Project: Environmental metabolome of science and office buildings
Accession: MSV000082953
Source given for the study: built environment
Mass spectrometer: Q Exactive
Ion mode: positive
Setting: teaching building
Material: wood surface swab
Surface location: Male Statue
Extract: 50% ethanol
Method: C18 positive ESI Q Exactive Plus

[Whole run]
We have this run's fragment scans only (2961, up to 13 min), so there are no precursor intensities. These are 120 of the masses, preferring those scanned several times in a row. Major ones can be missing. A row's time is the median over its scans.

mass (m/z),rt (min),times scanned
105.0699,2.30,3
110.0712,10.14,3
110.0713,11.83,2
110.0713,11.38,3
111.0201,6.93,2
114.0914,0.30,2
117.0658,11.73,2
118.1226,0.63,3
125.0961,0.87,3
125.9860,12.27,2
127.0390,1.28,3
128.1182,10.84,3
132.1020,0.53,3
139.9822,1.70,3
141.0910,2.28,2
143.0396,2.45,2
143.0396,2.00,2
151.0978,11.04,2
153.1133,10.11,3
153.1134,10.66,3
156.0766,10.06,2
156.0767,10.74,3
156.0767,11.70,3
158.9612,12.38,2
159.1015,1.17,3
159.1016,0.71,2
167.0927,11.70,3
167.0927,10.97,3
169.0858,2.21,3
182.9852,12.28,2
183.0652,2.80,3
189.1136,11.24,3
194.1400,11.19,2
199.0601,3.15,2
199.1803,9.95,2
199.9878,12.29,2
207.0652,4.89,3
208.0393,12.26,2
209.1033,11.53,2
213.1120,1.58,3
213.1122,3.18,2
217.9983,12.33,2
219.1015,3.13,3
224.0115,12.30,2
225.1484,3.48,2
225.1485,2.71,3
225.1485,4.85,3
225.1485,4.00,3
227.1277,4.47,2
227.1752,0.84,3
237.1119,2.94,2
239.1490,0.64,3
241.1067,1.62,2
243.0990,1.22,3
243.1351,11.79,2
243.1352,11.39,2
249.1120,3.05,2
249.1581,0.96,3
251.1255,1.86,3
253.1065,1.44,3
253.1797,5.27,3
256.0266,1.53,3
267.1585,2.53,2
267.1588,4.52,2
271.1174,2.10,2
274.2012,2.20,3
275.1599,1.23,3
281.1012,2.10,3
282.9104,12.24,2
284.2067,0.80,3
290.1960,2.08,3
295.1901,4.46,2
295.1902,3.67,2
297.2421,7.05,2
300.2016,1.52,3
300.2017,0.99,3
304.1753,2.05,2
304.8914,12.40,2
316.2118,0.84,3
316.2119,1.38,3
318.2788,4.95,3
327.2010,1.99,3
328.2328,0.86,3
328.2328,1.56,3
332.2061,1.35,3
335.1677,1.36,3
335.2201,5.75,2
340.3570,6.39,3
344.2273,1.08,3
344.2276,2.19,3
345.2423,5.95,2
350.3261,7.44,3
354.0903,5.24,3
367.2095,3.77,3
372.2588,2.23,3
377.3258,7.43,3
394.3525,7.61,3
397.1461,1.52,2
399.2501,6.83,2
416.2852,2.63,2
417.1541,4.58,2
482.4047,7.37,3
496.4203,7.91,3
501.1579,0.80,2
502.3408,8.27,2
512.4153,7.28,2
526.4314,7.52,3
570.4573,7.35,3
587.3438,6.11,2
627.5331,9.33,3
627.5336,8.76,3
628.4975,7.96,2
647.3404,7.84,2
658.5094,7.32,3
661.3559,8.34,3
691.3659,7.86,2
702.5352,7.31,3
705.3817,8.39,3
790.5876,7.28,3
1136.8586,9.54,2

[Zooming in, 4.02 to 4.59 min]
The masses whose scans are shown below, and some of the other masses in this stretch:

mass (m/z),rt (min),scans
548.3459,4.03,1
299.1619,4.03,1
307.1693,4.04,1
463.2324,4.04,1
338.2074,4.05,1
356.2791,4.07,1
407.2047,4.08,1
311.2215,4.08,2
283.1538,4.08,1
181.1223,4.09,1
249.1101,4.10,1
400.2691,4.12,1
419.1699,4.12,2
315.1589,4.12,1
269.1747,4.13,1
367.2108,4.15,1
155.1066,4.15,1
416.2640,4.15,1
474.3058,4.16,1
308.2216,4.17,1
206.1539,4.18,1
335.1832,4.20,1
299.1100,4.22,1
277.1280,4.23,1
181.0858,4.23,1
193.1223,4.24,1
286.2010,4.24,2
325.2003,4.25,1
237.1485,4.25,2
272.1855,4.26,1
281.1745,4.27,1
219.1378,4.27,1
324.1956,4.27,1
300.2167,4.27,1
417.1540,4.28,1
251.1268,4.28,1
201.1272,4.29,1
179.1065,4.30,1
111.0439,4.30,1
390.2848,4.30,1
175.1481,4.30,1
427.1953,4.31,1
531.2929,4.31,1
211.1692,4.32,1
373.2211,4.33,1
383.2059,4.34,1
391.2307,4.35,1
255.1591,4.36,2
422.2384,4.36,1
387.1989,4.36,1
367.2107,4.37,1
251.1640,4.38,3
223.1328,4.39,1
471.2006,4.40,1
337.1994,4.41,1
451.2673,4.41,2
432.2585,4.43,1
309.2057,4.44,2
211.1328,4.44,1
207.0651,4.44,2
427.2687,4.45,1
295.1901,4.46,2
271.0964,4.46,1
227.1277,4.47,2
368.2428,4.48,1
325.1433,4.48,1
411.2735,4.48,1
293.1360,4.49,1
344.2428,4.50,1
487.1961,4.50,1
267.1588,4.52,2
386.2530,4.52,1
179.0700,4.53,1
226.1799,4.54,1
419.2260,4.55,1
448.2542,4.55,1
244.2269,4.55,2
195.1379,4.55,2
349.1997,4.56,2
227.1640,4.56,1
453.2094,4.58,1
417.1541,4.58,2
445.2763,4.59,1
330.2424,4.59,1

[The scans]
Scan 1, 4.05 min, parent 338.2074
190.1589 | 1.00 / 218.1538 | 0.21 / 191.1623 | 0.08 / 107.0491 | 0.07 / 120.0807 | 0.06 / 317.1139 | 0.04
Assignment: Ranked ion formulas (unconfirmed): C17H28N3O4+ 0.74. The first would be C17H27N3O4 as [M+H]+. Assuming C17H28N3O4+: fragments: 218.1538 C14H20NO+, 190.1589 C13H20N+, 120.0807 C8H10N+, 107.0491 C7H7O+.

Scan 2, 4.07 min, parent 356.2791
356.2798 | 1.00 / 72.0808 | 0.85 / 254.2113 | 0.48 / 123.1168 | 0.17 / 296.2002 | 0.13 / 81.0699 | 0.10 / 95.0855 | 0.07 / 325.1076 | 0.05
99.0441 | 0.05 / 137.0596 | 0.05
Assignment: Likely formula C20H37NO4 ([M+H]+, ion C20H38NO4+). Likely class: Fatty Acyls.
Fragment ions: m/z 72.0808 C4H10N+; m/z 81.0699 C6H9+; m/z 95.0855 C7H11+; m/z 99.0441 C5H7O2+; m/z 123.1168 C9H15+; m/z 137.0596 C8H9O2+; m/z 254.2113 C15H28NO2+; m/z 356.2798 C20H38NO4+ (precursor)
Structure candidates for C20H37NO4 [M+H]+, most likely first: 10% CN1C(C)(C)CC(OC(=O)CCCCCCCCC(=O)O)CC1(C)C; 90% other

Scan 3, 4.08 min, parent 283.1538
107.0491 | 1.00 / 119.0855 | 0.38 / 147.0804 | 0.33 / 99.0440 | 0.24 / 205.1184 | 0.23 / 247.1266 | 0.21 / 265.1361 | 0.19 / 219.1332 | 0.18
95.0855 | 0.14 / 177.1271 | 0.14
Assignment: Ion formula C15H23O5+; adduct and structure open.
Fragment ions: m/z 95.0855 C7H11+; m/z 99.0440 C5H7O2+; m/z 107.0491 C7H7O+; m/z 119.0855 C9H11+; m/z 147.0804 C10H11O+; m/z 177.1271 C12H17O+
Structure candidates for C15H22O5 [M+H]+, most likely first: 35% artemisinin, CC1CCC2C(C)C(=O)OC3OC4(C)CCC1C32OO4; 11% CC1C2(O)CC34CC(=O)OC3(CC(O)C4C)C1(C)CO2; 10% CC1C(=O)CC23CC(=O)OCC1(C)C2(O)C(O)CC3C; 44% other

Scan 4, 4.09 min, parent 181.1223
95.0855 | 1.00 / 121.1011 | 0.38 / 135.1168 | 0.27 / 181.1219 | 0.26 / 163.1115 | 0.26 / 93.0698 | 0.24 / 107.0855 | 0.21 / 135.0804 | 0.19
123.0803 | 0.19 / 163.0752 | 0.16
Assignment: Likely formula C11H16O2 ([M+H]+, ion C11H17O2+).
Fragment ions: m/z 93.0698 C7H9+; m/z 95.0855 C7H11+; m/z 107.0855 C8H11+; m/z 121.1011 C9H13+; m/z 123.0803 C8H11O+; m/z 135.0804 C9H11O+; m/z 135.1168 C10H15+; m/z 163.1115 C11H15O+; m/z 181.1219 C11H17O2+ (precursor)

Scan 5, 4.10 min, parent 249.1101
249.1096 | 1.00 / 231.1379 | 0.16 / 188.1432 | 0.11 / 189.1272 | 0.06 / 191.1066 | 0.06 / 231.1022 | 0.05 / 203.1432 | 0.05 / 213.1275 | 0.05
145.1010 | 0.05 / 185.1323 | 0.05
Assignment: Best ion formula, uncertain: C12H18NaO4+. A better scan would help confirm this.
Fragment ions: m/z 145.1010 C11H13+; m/z 191.1066 C12H15O2+; m/z 249.1096 C12H18NaO4+ (precursor)

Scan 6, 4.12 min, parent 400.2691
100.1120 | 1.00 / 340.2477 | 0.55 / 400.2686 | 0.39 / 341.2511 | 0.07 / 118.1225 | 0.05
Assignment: Best ion formula, uncertain: C21H38NO6+.
Fragment ions: m/z 100.1120 C6H14N+; m/z 118.1225 C6H16NO+; m/z 340.2477 C19H34NO4+; m/z 400.2686 C21H38NO6+ (precursor)
Structure candidates for C21H37NO6 [M+H]+, most likely first: 13% CCN(CC)CCOC1OC2OC3(C)CCC4C(C)CCC(C1(C)O)C24OO3; 87% other

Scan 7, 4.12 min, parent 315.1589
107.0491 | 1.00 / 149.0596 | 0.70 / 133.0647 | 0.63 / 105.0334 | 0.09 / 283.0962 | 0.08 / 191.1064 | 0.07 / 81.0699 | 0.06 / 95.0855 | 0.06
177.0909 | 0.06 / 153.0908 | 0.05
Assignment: [M+H]+ of C19H22O4; probably Platyphyllonol, O=C(CCc1ccc(O)cc1)CC(O)CCc1ccc(O)cc1 or a near isomer. Likely class: Diarylheptanoids.
Fragment ions: m/z 81.0699 C6H9+; m/z 95.0855 C7H11+; m/z 105.0334 C7H5O+; m/z 107.0491 C7H7O+; m/z 133.0647 C9H9O+; m/z 149.0596 C9H9O2+; m/z 153.0908 C9H13O2+; m/z 177.0909 C11H13O2+; m/z 191.1064 C12H15O2+
Structure candidates for C19H22O4 [M+H]+, most likely first: 18% Platyphyllonol, O=C(CCc1ccc(O)cc1)CC(O)CCc1ccc(O)cc1; 82% other

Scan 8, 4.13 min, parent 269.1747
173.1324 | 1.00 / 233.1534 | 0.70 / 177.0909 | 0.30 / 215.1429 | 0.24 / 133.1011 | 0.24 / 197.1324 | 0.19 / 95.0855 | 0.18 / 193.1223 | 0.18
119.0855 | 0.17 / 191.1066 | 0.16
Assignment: Ion formula C15H25O4+; adduct and structure open.
Fragment ions: m/z 95.0855 C7H11+; m/z 119.0855 C9H11+; m/z 133.1011 C10H13+; m/z 173.1324 C13H17+; m/z 191.1066 C12H15O2+; m/z 193.1223 C12H17O2+; m/z 197.1324 C15H17+; m/z 215.1429 C15H19O+; m/z 233.1534 C15H21O2+

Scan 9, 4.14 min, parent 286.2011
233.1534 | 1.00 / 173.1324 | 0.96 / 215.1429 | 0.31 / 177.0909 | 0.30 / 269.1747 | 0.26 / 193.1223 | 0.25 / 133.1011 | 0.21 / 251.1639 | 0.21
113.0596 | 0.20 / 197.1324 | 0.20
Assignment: Likely formula C15H24O4 ([M+NH4]+, ion C15H28NO4+).
Fragment ions: m/z 113.0596 C6H9O2+; m/z 133.1011 C10H13+; m/z 173.1324 C13H17+; m/z 193.1223 C12H17O2+; m/z 197.1324 C15H17+; m/z 215.1429 C15H19O+; m/z 233.1534 C15H21O2+; m/z 251.1639 C15H23O3+; m/z 269.1747 C15H25O4+

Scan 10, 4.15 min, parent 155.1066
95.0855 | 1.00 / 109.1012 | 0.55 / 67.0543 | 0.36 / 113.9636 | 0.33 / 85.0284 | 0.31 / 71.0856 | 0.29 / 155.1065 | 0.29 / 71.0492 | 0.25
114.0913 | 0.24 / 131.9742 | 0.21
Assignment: Ion formula C9H15O2+; adduct and structure open.
Fragment ions: m/z 67.0543 C5H7+; m/z 71.0492 C4H7O+; m/z 71.0856 C5H11+; m/z 85.0284 C4H5O2+; m/z 95.0855 C7H11+; m/z 109.1012 C8H13+; m/z 155.1065 C9H15O2+ (precursor)
Structure candidates, most likely first: 10% 5-pentyl-3H-furan-2-one, CCCCCC1=CCC(=O)O1 as [M+H]+; 6% 4-oxononanoic acid, CCCCCC(=O)CCC(=O)O as [M+H-H2O]+; 84% other

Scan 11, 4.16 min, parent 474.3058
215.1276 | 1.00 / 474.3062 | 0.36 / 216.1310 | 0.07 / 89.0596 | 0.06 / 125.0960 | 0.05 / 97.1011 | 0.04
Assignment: Best ion formula, uncertain: C24H44NO8+.
Fragment ions: m/z 89.0596 C4H9O2+; m/z 97.1011 C7H13+; m/z 125.0960 C8H13O+; m/z 215.1276 C11H19O4+; m/z 474.3062 C24H44NO8+ (precursor)

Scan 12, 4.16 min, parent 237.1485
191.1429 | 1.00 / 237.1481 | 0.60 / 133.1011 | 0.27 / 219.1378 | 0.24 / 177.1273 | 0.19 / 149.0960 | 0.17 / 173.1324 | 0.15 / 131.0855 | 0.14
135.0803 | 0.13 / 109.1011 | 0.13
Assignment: Likely formula C14H20O3 ([M+H]+, ion C14H21O3+).
Fragment ions: m/z 109.1011 C8H13+; m/z 131.0855 C10H11+; m/z 133.1011 C10H13+; m/z 135.0803 C9H11O+; m/z 149.0960 C10H13O+; m/z 173.1324 C13H17+; m/z 177.1273 C12H17O+; m/z 191.1429 C13H19O+; m/z 219.1378 C14H19O2+; m/z 237.1481 C14H21O3+ (precursor)

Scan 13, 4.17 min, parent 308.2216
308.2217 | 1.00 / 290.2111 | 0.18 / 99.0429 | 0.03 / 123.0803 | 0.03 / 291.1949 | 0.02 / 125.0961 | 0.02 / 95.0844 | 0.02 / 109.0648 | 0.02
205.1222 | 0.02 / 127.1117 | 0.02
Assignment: Ion formula C18H30NO3+; adduct and structure open.
Fragment ions: m/z 109.0648 C7H9O+; m/z 123.0803 C8H11O+; m/z 125.0961 C8H13O+; m/z 127.1117 C8H15O+; m/z 205.1222 C13H17O2+; m/z 290.2111 C18H28NO2+; m/z 291.1949 C18H27O3+; m/z 308.2217 C18H30NO3+ (precursor)

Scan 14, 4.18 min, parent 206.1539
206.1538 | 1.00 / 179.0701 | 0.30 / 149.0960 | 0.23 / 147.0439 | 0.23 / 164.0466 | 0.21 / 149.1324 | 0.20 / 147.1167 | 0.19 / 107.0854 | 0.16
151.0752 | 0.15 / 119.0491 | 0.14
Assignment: Likely formula C13H19NO ([M+H]+, ion C13H20NO+).
Fragment ions: m/z 107.0854 C8H11+; m/z 119.0491 C8H7O+; m/z 147.1167 C11H15+; m/z 149.0960 C10H13O+; m/z 149.1324 C11H17+; m/z 206.1538 C13H20NO+ (precursor)

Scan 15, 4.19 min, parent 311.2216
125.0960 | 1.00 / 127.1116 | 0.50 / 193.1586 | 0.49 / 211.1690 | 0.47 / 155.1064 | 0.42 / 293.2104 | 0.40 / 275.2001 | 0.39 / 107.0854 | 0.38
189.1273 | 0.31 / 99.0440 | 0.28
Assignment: Ion formula C18H31O4+; adduct and structure open.
Fragment ions: m/z 99.0440 C5H7O2+; m/z 107.0854 C8H11+; m/z 125.0960 C8H13O+; m/z 127.1116 C8H15O+; m/z 155.1064 C9H15O2+; m/z 193.1586 C13H21O+; m/z 211.1690 C13H23O2+; m/z 275.2001 C18H27O2+; m/z 293.2104 C18H29O3+

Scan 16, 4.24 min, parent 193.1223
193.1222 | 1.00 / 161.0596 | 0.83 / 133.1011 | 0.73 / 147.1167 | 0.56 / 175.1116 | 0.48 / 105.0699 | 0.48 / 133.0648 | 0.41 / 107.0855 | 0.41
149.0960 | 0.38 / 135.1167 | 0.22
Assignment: Ion formula C12H17O2+; adduct and structure open.
Fragment ions: m/z 105.0699 C8H9+; m/z 107.0855 C8H11+; m/z 133.0648 C9H9O+; m/z 133.1011 C10H13+; m/z 135.1167 C10H15+; m/z 147.1167 C11H15+; m/z 149.0960 C10H13O+; m/z 175.1116 C12H15O+; m/z 193.1222 C12H17O2+ (precursor)

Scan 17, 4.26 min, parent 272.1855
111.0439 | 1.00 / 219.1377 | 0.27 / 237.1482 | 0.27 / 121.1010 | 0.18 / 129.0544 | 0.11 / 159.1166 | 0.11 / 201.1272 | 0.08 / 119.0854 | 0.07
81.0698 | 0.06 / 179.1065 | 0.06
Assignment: Ion formula C14H26NO4+; adduct and structure open.
Fragment ions: m/z 81.0698 C6H9+; m/z 111.0439 C6H7O2+; m/z 119.0854 C9H11+; m/z 121.1010 C9H13+; m/z 129.0544 C6H9O3+; m/z 159.1166 C12H15+; m/z 179.1065 C11H15O2+; m/z 201.1272 C14H17O+; m/z 219.1377 C14H19O2+; m/z 237.1482 C14H21O3+

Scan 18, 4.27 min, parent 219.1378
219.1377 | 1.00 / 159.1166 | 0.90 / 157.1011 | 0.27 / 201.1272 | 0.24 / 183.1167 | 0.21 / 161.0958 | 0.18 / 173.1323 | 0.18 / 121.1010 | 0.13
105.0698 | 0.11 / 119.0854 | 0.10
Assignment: Comes out with scan 12, and the two masses fit one molecule, C14H20O3, as [M+H]+ there and [M+H-H2O]+ here. So this ion is probably C14H19O2+.
Fragment ions: m/z 105.0698 C8H9+; m/z 119.0854 C9H11+; m/z 121.1010 C9H13+; m/z 157.1011 C12H13+; m/z 159.1166 C12H15+; m/z 161.0958 C11H13O+; m/z 173.1323 C13H17+; m/z 183.1167 C14H15+; m/z 201.1272 C14H17O+; m/z 219.1377 C14H19O2+ (precursor)

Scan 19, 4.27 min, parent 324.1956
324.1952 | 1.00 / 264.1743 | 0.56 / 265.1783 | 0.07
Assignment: Ion formula C21H26NO2+; adduct and structure open. Likely class: Quinolines and derivatives.
Fragment ions: m/z 264.1743 C19H22N+; m/z 324.1952 C21H26NO2+ (precursor)

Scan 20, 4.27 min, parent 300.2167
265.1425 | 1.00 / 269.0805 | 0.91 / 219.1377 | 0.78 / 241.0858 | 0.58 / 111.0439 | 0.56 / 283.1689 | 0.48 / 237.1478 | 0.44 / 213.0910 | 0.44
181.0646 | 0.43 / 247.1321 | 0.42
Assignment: Best ion formula, uncertain: C16H30NO4+.
Fragment ions: m/z 111.0439 C6H7O2+; m/z 219.1377 C14H19O2+; m/z 237.1478 C14H21O3+

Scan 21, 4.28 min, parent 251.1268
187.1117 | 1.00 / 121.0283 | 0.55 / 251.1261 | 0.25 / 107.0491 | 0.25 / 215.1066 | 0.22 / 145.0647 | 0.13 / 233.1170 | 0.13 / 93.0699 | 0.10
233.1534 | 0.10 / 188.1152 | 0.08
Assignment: Likely formula C14H18O4 ([M+H]+, ion C14H19O4+).
Fragment ions: m/z 93.0699 C7H9+; m/z 107.0491 C7H7O+; m/z 121.0283 C7H5O2+; m/z 145.0647 C10H9O+; m/z 187.1117 C13H15O+; m/z 215.1066 C14H15O2+; m/z 233.1170 C14H17O3+; m/z 251.1261 C14H19O4+ (precursor)

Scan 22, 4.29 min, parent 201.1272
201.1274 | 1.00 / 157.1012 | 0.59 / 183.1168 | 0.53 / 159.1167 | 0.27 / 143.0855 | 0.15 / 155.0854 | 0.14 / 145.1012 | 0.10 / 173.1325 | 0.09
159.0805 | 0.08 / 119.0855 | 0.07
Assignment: Comes out with scan 12, and the two masses fit one molecule, C14H20O3, as [M+H]+ there and [M+H-2H2O]+ here. The ion is then C14H17O+.
Fragment ions: m/z 119.0855 C9H11+; m/z 143.0855 C11H11+; m/z 145.1012 C11H13+; m/z 155.0854 C12H11+; m/z 157.1012 C12H13+; m/z 159.0805 C11H11O+; m/z 159.1167 C12H15+; m/z 173.1325 C13H17+; m/z 183.1168 C14H15+; m/z 201.1274 C14H17O+ (precursor)

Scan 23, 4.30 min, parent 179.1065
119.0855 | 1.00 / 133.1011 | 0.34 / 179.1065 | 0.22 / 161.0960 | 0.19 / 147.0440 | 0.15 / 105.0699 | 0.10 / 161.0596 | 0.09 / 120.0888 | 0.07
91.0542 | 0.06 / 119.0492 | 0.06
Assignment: Likely formula C11H14O2 ([M+H]+, ion C11H15O2+).
Fragment ions: m/z 91.0542 C7H7+; m/z 105.0699 C8H9+; m/z 119.0492 C8H7O+; m/z 119.0855 C9H11+; m/z 133.1011 C10H13+; m/z 161.0960 C11H13O+; m/z 179.1065 C11H15O2+ (precursor)

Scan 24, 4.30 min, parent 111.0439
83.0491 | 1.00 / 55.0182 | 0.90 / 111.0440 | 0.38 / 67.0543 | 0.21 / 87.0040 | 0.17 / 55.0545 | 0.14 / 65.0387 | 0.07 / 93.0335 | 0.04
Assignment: Ion formula C6H7O2+; adduct and structure open.
Fragment ions: m/z 55.0182 C3H3O+; m/z 55.0545 C4H7+; m/z 65.0387 C5H5+; m/z 67.0543 C5H7+; m/z 83.0491 C5H7O+; m/z 93.0335 C6H5O+; m/z 111.0440 C6H7O2+ (precursor)

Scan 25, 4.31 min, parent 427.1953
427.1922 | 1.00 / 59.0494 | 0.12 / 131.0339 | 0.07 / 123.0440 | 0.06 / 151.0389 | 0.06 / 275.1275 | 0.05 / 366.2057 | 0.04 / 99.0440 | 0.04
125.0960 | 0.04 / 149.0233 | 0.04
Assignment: Best ion formula, uncertain: C19H32NaO9+. A better scan would help confirm this.
Fragment ions: m/z 59.0494 C3H7O+; m/z 99.0440 C5H7O2+; m/z 123.0440 C7H7O2+; m/z 125.0960 C8H13O+; m/z 131.0339 C5H7O4+; m/z 149.0233 C8H5O3+; m/z 151.0389 C8H7O3+; m/z 275.1275 C16H19O4+; m/z 427.1922 C19H32NaO9+ (precursor)

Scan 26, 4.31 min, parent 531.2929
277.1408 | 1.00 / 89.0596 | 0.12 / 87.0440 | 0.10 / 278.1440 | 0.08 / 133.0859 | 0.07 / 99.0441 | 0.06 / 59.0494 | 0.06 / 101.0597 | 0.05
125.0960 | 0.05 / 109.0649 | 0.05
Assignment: Best ion formula, uncertain: C28H44NaO8+.
Fragment ions: m/z 59.0494 C3H7O+; m/z 87.0440 C4H7O2+; m/z 99.0441 C5H7O2+; m/z 101.0597 C5H9O2+; m/z 109.0649 C7H9O+; m/z 125.0960 C8H13O+; m/z 277.1408 C14H22NaO4+

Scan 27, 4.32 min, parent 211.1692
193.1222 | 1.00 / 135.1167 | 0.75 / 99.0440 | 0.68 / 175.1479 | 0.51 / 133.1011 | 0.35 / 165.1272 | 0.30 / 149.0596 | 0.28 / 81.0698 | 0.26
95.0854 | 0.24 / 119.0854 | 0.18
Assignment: Likely formula C13H22O2 ([M+H]+, ion C13H23O2+).
Fragment ions: m/z 81.0698 C6H9+; m/z 95.0854 C7H11+; m/z 99.0440 C5H7O2+; m/z 133.1011 C10H13+; m/z 135.1167 C10H15+; m/z 165.1272 C11H17O+; m/z 175.1479 C13H19+

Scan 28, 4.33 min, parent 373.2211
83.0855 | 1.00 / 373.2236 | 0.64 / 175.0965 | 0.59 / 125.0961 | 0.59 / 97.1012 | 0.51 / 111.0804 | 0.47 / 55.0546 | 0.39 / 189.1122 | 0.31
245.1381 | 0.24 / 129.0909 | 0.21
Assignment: Best ion formula, uncertain: C19H33O7+.
Fragment ions: m/z 55.0546 C4H7+; m/z 83.0855 C6H11+; m/z 97.1012 C7H13+; m/z 111.0804 C7H11O+; m/z 125.0961 C8H13O+; m/z 129.0909 C7H13O2+; m/z 175.0965 C8H15O4+; m/z 189.1122 C9H17O4+; m/z 245.1381 C12H21O5+; m/z 373.2236 C19H33O7+ (precursor)

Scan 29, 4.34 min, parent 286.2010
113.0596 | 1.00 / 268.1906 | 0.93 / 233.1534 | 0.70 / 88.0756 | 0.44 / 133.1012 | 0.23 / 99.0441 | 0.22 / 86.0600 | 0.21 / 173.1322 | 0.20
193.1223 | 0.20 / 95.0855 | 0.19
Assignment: Ion formula C15H28NO4+; adduct and structure open.
Fragment ions: m/z 95.0855 C7H11+; m/z 99.0441 C5H7O2+; m/z 113.0596 C6H9O2+; m/z 133.1012 C10H13+; m/z 173.1322 C13H17+; m/z 193.1223 C12H17O2+; m/z 233.1534 C15H21O2+; m/z 268.1906 C15H26NO3+

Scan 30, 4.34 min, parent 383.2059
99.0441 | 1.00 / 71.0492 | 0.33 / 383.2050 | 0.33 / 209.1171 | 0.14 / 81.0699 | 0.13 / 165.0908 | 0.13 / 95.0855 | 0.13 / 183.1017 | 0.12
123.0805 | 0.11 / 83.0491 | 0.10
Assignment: Best ion formula, uncertain: C20H31O7+. This ion alone may not settle the call.
Fragment ions: m/z 71.0492 C4H7O+; m/z 81.0699 C6H9+; m/z 83.0491 C5H7O+; m/z 95.0855 C7H11+; m/z 99.0441 C5H7O2+; m/z 123.0805 C8H11O+; m/z 165.0908 C10H13O2+; m/z 183.1017 C10H15O3+; m/z 209.1171 C12H17O3+; m/z 383.2050 C20H31O7+ (precursor)

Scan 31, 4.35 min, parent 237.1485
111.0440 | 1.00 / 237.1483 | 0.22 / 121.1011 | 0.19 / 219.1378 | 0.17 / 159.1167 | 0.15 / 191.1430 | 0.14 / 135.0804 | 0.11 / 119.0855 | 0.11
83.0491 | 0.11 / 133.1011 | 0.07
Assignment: Likely formula C14H20O3 ([M+H]+, ion C14H21O3+).
Fragment ions: m/z 83.0491 C5H7O+; m/z 111.0440 C6H7O2+; m/z 119.0855 C9H11+; m/z 121.1011 C9H13+; m/z 133.1011 C10H13+; m/z 135.0804 C9H11O+; m/z 159.1167 C12H15+; m/z 191.1430 C13H19O+; m/z 219.1378 C14H19O2+; m/z 237.1483 C14H21O3+ (precursor)

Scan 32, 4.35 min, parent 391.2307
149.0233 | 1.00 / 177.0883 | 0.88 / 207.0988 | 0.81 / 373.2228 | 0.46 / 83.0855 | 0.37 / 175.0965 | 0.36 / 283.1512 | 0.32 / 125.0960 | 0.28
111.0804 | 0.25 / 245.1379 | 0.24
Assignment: Fragments with one fitting formula: 125.0960 C8H13O+, 111.0804 C7H11O+, 83.0855 C6H11+.

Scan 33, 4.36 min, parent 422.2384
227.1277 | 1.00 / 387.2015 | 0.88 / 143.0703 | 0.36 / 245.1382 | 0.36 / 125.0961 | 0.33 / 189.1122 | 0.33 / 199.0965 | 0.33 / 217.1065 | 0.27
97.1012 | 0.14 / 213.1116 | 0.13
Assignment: Best ion formula, uncertain: C19H36NO9+.
Fragment ions: m/z 97.1012 C7H13+; m/z 125.0961 C8H13O+; m/z 143.0703 C7H11O3+; m/z 189.1122 C9H17O4+; m/z 199.0965 C10H15O4+; m/z 213.1116 C11H17O4+; m/z 217.1065 C10H17O5+; m/z 227.1277 C12H19O4+; m/z 245.1382 C12H21O5+; m/z 387.2015 C19H31O8+

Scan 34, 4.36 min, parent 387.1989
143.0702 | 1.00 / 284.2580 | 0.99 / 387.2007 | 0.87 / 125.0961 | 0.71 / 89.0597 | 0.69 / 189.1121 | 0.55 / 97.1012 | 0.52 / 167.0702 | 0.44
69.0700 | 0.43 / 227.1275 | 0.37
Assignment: Best ion formula, uncertain: C17H32NaO8+. This ion alone may not settle the call.
Fragment ions: m/z 69.0700 C5H9+; m/z 89.0597 C4H9O2+; m/z 97.1012 C7H13+; m/z 125.0961 C8H13O+; m/z 143.0702 C7H11O3+; m/z 167.0702 C9H11O3+; m/z 189.1121 C9H17O4+; m/z 227.1275 C12H19O4+; m/z 387.2007 C17H32NaO8+ (precursor)

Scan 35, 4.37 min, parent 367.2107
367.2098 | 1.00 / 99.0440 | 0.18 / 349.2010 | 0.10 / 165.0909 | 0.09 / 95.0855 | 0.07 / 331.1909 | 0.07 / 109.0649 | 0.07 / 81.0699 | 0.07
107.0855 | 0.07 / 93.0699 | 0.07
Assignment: Ion formula C20H31O6+; adduct and structure open.
Fragment ions: m/z 81.0699 C6H9+; m/z 93.0699 C7H9+; m/z 95.0855 C7H11+; m/z 99.0440 C5H7O2+; m/z 107.0855 C8H11+; m/z 109.0649 C7H9O+; m/z 165.0909 C10H13O2+; m/z 331.1909 C20H27O4+; m/z 349.2010 C20H29O5+; m/z 367.2098 C20H31O6+ (precursor)

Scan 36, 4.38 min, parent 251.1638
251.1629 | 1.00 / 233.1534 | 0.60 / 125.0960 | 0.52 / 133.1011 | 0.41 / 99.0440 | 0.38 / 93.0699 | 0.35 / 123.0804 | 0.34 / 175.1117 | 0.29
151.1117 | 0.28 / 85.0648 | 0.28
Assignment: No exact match. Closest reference: Dihydroartemisinin, CC1CCC2C(C)C(O)OC3OC4(C)CCC1C32OO4 ([M+H-2H2O]+ 249.1485), shifted by +2.0157 (+H2). Ion formula C15H23O3+. The formula is firmer than the structure.
Fragment ions: m/z 85.0648 C5H9O+; m/z 93.0699 C7H9+; m/z 123.0804 C8H11O+; m/z 125.0960 C8H13O+; m/z 133.1011 C10H13+; m/z 151.1117 C10H15O+; m/z 175.1117 C12H15O+; m/z 233.1534 C15H21O2+; m/z 251.1629 C15H23O3+ (precursor)

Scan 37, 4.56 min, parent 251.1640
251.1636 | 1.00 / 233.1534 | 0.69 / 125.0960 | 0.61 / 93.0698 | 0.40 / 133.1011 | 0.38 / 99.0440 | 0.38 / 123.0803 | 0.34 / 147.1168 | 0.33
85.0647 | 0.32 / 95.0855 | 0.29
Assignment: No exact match. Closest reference: Dihydroartemisinin, CC1CCC2C(C)C(O)OC3OC4(C)CCC1C32OO4 ([M+H-2H2O]+ 249.1485), shifted by +2.0157 (+H2). That gives C15H23O3+. The formula is firmer than the structure.
Fragment ions: m/z 85.0647 C5H9O+; m/z 93.0698 C7H9+; m/z 95.0855 C7H11+; m/z 123.0803 C8H11O+; m/z 125.0960 C8H13O+; m/z 133.1011 C10H13+; m/z 147.1168 C11H15+; m/z 233.1534 C15H21O2+; m/z 251.1636 C15H23O3+ (precursor)

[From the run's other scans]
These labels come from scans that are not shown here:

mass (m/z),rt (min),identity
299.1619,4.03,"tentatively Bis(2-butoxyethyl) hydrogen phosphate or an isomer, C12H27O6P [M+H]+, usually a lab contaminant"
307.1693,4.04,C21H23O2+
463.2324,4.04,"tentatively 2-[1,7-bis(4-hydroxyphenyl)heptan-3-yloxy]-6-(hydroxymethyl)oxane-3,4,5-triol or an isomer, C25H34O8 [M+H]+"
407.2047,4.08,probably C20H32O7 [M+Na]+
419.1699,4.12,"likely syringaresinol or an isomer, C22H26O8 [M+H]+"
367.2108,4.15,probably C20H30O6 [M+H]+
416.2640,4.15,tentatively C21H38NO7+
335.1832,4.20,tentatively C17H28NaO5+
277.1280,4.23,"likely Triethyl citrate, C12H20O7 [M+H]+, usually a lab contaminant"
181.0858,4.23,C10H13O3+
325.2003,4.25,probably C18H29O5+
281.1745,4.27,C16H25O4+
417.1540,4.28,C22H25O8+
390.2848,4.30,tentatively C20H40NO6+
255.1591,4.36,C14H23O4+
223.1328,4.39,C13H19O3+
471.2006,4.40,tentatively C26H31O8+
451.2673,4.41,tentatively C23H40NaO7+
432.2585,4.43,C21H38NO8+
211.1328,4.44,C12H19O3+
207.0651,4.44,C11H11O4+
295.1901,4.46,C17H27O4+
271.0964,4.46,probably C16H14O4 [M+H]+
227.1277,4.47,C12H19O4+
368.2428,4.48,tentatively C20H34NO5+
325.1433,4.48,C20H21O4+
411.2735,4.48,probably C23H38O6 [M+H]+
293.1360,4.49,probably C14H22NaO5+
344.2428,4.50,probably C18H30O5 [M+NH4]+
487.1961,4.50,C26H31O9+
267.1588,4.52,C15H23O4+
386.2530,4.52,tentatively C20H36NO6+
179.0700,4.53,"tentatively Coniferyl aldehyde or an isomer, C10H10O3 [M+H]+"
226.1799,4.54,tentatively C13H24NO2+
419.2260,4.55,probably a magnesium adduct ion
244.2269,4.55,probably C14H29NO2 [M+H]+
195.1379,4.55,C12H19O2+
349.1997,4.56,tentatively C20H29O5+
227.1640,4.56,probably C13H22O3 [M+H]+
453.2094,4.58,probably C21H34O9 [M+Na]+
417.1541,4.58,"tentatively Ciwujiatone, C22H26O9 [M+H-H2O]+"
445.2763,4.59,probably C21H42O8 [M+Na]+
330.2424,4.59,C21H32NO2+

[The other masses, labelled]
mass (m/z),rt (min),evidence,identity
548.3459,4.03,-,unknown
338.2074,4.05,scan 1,unknown
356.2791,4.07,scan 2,probably C20H37NO4 [M+H]+
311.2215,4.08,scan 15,C18H31O4+
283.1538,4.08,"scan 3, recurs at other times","C15H23O5+ (perhaps background, or a peak's tail)"
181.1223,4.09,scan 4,probably C11H16O2 [M+H]+
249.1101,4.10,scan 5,tentatively C12H18NaO4+
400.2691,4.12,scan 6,tentatively C21H38NO6+
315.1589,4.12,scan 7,"likely Platyphyllonol or an isomer, C19H22O4 [M+H]+"
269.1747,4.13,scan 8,C15H25O4+
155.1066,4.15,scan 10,C9H15O2+
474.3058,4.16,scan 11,tentatively C24H44NO8+
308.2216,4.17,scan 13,C18H30NO3+
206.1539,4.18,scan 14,probably C13H19NO [M+H]+
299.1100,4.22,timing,"probably [M+Na]+ of the molecule that gives 277.1280 (likely Triethyl citrate), usually a lab contaminant"
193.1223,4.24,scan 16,C12H17O2+
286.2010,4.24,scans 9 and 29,probably C15H24O4 [M+NH4]+
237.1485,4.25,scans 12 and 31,probably C14H20O3 [M+H]+
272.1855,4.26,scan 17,C14H26NO4+
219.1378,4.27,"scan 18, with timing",probably [M+H-H2O]+ of the molecule that gives 237.1485 (C14H20O3)
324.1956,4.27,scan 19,C21H26NO2+
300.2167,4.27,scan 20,tentatively C16H30NO4+
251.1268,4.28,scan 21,probably C14H18O4 [M+H]+
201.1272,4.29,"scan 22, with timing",probably [M+H-2H2O]+ of the molecule that gives 237.1485 (C14H20O3)
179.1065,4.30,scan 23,probably C11H14O2 [M+H]+
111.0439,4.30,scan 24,C6H7O2+
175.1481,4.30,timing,probably [M+H-2H2O]+ of the molecule that gives 211.1692 (C13H22O2)
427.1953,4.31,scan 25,tentatively C19H32NaO9+
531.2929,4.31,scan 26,tentatively C28H44NaO8+
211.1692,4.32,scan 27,probably C13H22O2 [M+H]+
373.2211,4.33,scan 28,tentatively C19H33O7+
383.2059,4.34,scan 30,tentatively C20H31O7+
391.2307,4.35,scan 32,unknown
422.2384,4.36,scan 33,tentatively C19H36NO9+
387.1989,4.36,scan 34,tentatively C17H32NaO8+
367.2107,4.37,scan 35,C20H31O6+
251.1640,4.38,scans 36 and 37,C15H23O3+
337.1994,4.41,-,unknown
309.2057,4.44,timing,probably [M+H-H2O]+ of the molecule that gives 344.2428 (C18H30O5)
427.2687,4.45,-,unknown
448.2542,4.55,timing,probably [M+NH4]+ of the molecule that gives 453.2094 (C21H34O9)

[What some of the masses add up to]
- At 4.23 min, 2 masses probably come from one molecule, likely Triethyl citrate (C12H20O7), usually a lab contaminant: 277.1280 [M+H]+ and 299.1100 [M+Na]+.
- At 4.25 min, 3 masses probably come from one molecule, C14H20O3: 237.1485 [M+H]+, 219.1378 [M+H-H2O]+ and 201.1272 [M+H-2H2O]+.
- At 4.32 min, 2 masses probably come from one molecule, C13H22O2: 211.1692 [M+H]+ and 175.1481 [M+H-2H2O]+.
- At 4.50 min, 2 masses probably come from one molecule, C18H30O5: 344.2428 [M+NH4]+ and 309.2057 [M+H-H2O]+.
- At 4.58 min, 2 masses probably come from one molecule, C21H34O9: 453.2094 [M+Na]+ and 448.2542 [M+NH4]+.